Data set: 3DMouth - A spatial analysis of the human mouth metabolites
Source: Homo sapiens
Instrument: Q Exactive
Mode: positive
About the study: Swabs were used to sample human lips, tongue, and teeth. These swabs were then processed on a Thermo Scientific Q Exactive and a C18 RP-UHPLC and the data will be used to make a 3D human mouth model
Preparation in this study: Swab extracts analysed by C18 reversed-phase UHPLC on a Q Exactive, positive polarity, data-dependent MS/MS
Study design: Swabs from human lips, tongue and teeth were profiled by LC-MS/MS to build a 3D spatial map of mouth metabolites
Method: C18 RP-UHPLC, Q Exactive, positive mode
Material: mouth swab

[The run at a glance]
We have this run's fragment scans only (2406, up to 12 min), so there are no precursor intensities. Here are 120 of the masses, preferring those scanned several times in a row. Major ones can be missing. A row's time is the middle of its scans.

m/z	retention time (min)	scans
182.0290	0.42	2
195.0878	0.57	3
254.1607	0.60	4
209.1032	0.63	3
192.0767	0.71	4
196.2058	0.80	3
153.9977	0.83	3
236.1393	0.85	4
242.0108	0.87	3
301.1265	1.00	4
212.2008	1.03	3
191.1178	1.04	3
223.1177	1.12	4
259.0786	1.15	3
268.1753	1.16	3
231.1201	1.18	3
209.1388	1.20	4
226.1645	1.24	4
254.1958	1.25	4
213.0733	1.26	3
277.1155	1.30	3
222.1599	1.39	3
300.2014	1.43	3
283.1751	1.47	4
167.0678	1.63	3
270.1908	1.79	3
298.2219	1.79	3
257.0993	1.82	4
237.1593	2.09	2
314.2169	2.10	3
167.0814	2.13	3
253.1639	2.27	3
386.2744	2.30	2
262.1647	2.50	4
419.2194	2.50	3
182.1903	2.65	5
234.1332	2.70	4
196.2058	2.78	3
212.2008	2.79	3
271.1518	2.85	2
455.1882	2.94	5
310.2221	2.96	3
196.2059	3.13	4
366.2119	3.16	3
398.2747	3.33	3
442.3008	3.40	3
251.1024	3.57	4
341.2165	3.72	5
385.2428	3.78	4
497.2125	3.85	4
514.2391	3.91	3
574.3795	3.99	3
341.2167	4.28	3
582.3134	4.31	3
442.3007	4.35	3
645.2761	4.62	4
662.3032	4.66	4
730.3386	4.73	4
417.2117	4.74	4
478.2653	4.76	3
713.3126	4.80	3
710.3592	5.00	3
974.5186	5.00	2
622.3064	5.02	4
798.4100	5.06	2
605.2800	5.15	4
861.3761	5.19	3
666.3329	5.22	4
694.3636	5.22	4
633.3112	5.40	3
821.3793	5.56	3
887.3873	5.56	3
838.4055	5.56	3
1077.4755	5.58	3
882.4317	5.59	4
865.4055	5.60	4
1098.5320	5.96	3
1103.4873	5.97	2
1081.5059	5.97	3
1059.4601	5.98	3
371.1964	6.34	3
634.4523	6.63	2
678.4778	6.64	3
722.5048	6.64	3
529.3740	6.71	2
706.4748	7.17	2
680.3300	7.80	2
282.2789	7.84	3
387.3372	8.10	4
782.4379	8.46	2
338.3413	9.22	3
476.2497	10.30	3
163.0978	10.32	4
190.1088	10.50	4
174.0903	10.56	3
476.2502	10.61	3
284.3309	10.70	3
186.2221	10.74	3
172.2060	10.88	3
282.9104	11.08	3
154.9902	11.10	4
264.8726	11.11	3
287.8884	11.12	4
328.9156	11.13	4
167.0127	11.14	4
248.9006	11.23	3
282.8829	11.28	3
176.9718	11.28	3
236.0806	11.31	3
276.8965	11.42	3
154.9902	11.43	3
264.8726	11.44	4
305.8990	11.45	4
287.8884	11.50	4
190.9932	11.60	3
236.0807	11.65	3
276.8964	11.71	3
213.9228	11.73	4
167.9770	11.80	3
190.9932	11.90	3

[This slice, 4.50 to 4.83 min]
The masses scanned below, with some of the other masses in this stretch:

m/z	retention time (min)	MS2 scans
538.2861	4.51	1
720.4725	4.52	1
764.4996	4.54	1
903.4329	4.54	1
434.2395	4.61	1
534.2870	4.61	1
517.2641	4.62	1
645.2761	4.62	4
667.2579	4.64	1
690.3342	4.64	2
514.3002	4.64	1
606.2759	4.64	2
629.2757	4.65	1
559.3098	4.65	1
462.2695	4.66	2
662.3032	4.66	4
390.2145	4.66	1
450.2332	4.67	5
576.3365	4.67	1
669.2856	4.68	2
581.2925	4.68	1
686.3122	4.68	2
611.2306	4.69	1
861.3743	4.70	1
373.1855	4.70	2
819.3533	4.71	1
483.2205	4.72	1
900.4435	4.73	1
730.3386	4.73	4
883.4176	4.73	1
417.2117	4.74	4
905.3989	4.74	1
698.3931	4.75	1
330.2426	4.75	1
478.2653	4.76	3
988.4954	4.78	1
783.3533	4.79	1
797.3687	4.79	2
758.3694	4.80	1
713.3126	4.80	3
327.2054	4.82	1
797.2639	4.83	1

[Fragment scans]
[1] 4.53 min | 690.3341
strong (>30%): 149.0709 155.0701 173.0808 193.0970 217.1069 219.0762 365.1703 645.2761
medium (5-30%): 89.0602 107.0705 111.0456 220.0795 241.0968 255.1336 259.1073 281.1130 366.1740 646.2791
Mass differences fit C2H7N to 645.2761. Small ions: 107.0705 C4H11O3+, 89.0602 C4H9O2+.

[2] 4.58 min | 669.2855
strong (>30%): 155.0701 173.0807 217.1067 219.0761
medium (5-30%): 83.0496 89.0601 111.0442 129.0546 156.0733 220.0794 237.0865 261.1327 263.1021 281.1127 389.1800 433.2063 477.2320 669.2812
Small ions: 89.0601 C4H9O2+.

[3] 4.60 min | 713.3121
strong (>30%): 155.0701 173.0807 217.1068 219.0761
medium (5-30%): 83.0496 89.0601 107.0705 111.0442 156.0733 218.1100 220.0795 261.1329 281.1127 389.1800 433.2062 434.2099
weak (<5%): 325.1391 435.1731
Small ions: 107.0705 C4H11O3+, 89.0601 C4H9O2+.

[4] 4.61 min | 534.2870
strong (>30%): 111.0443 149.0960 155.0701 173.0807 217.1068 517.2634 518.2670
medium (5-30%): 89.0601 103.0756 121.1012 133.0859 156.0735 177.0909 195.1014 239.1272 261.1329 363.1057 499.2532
Mass differences fit NH3 to 517.2634. Small ions: 89.0601 C4H9O2+. Often a marker: 89.0601 (polyethylene glycol unit); isomers are possible. Ranked ion formulas (unconfirmed): C25H44NO11+ 0.19.

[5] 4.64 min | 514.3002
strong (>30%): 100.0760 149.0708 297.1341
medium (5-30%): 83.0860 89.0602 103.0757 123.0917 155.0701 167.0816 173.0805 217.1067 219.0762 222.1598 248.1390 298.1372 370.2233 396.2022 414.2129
Ion formula probably C27H40N5O5+.

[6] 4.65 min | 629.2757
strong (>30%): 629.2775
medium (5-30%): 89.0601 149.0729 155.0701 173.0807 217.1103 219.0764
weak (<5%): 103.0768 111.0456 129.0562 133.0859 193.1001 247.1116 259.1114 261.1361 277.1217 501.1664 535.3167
Small ions: 89.0601 C4H9O2+. Often a marker: 89.0601 (polyethylene glycol unit); isomers are possible. Ranked ion formulas (unconfirmed): C25H45N2O16+ 0.09.

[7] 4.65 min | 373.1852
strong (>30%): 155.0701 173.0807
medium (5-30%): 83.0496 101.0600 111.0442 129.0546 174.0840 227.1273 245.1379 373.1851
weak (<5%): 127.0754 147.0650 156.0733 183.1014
Likely formula C18H28O8 ([M+H]+, ion C18H29O8+).
Ranked candidates for C18H28O8 [M+H]+:
O=C1CCCCC(=O)OCCOC(=O)CCCCC(=O)OCCCCO1 (in silico): 0.12
O=C1CCCCC(=O)OCCCCOC(=O)CCC(=O)OCCCCO1 (in silico): 0.03
something else: 0.85

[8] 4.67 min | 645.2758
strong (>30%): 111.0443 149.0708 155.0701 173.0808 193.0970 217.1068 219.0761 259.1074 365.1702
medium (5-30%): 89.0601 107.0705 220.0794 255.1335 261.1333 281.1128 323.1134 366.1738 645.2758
Small ions: 107.0705 C4H11O3+, 89.0601 C4H9O2+.

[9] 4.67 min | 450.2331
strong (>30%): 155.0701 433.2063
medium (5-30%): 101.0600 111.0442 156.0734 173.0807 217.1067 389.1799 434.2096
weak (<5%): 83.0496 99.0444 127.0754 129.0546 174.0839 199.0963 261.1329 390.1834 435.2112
Mass differences fit NH3 to 433.2063. Likely 1,4,7,14,17,20-hexaoxacyclohexacosane-8,13,21,26-tetrone, O=C1CCCCC(=O)OCCOCCOC(=O)CCCCC(=O)OCCOCCO1 (C20H32O10, [M+NH4]+).
Ranked candidates for C20H32O10 [M+NH4]+:
1,4,7,14,17,20-hexaoxacyclohexacosane-8,13,21,26-tetrone, O=C1CCCCC(=O)OCCOCCOC(=O)CCCCC(=O)OCCOCCO1: 0.74
something else: 0.26

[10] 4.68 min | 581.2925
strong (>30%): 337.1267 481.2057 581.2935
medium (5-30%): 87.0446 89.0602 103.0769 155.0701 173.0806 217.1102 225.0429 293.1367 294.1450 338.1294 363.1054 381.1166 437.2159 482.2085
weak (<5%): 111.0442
Small ions: 89.0602 C4H9O2+, 87.0446 C4H7O2+. Ranked ion formulas (unconfirmed): C37H41O6+ 0.16.

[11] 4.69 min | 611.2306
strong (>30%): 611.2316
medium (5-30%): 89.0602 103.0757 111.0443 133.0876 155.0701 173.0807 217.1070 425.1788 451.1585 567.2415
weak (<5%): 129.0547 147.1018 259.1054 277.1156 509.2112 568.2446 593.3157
Mass differences fit CO2 to 567.2415. Small ions: 89.0602 C4H9O2+. Often a marker: 89.0602 (polyethylene glycol unit); isomers are possible.

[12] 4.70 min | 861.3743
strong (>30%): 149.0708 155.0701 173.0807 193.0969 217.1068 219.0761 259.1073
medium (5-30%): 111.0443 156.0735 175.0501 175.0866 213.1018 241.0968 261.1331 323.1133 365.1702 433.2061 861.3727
No annotation.

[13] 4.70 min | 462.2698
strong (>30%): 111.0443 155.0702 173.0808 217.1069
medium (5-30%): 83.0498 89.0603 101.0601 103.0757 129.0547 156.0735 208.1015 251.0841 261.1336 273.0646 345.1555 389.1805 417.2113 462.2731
Mass differences fit C2H7N to 417.2113. Small ions: 89.0603 C4H9O2+.

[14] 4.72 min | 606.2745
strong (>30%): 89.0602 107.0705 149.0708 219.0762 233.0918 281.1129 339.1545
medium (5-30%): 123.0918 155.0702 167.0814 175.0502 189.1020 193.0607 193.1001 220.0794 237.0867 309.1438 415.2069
Ion formula probably C28H40N5O10+.

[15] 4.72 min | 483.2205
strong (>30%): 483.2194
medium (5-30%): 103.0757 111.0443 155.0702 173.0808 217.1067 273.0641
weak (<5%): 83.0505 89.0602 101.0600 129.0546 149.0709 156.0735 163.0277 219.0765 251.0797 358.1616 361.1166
Likely formula C22H36O10 ([M+Na]+, ion C22H36NaO10+). Another ion of the same compound would help confirm this.

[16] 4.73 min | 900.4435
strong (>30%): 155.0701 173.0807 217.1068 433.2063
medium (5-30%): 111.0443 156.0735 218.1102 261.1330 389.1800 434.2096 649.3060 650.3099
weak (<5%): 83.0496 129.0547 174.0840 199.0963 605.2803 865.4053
Likely formula C40H66O21 ([M+NH4]+, ion C40H70NO21+).

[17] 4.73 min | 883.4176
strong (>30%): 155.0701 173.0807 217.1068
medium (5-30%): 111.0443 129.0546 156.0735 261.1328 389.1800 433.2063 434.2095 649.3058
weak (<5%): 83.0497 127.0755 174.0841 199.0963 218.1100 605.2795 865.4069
Appears at about the same time as scan 16, and the two masses fit one molecule, C40H66O21, as [M+NH4]+ there and [M+H]+ here. That would make the ion C40H67O21+.

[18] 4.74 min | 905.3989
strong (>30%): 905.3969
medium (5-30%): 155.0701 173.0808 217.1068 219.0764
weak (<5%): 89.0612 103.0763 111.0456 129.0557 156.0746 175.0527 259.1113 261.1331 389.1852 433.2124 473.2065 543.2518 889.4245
Comes out with scan 16, and the two masses fit one molecule, C40H66O21, as [M+NH4]+ there and [M+Na]+ here. So this ion is probably C40H66NaO21+.

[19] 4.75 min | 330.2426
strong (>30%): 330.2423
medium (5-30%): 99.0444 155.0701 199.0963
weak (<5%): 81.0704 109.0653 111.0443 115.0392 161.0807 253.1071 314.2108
Ranked ion formulas (unconfirmed): C21H32NO2+ 0.19.

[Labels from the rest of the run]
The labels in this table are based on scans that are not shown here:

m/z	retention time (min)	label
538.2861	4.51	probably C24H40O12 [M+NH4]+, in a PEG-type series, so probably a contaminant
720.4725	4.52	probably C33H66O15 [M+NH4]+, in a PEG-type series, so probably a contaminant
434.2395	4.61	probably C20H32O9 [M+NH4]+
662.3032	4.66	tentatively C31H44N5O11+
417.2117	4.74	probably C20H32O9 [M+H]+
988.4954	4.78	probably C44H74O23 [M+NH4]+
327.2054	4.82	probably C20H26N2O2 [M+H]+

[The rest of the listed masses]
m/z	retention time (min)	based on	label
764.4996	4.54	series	likely a PEG-type polymer or detergent, one of a series with steps of C2H4O
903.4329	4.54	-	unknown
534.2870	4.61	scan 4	unknown
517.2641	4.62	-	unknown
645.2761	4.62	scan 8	unknown
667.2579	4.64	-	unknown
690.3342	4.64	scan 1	unknown
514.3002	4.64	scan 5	tentatively C27H40N5O5+
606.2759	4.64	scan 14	tentatively C28H40N5O10+
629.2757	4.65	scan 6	unknown
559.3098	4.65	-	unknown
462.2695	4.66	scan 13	unknown
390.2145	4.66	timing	probably [M+NH4]+ of the molecule that gives 373.1855 (C18H28O8)
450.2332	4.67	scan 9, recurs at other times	likely 1,4,7,14,17,20-hexaoxacyclohexacosane-8,13,21,26-tetrone, C20H32O10 [M+NH4]+, usually a lab contaminant (perhaps background, or a peak's tail)
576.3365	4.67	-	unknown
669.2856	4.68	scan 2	unknown
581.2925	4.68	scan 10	unknown
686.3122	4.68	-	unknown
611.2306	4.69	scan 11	unknown
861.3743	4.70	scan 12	unknown
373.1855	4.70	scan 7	probably C18H28O8 [M+H]+
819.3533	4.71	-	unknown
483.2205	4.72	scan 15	probably C22H36O10 [M+Na]+
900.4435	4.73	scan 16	probably C40H66O21 [M+NH4]+
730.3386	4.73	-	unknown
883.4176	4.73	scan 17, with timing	probably [M+H]+ of the molecule that gives 900.4435 (C40H66O21)
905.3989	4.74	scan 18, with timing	probably [M+Na]+ of the molecule that gives 900.4435 (C40H66O21)
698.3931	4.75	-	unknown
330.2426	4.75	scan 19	unknown
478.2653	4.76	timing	probably [M+NH4]+ of the molecule that gives 483.2205 (C22H36O10)
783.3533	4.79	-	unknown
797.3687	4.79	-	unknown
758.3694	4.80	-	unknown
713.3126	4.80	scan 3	unknown
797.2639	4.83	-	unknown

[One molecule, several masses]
- At 4.70 min, 2 masses probably come from one molecule, C18H28O8: 373.1855 [M+H]+ and 390.2145 [M+NH4]+.
- At 4.72 min, 2 masses probably come from one molecule, C22H36O10: 483.2205 [M+Na]+ and 478.2653 [M+NH4]+.
- At 4.73 min, 3 masses probably come from one molecule, C40H66O21: 900.4435 [M+NH4]+, 883.4176 [M+H]+ and 905.3989 [M+Na]+.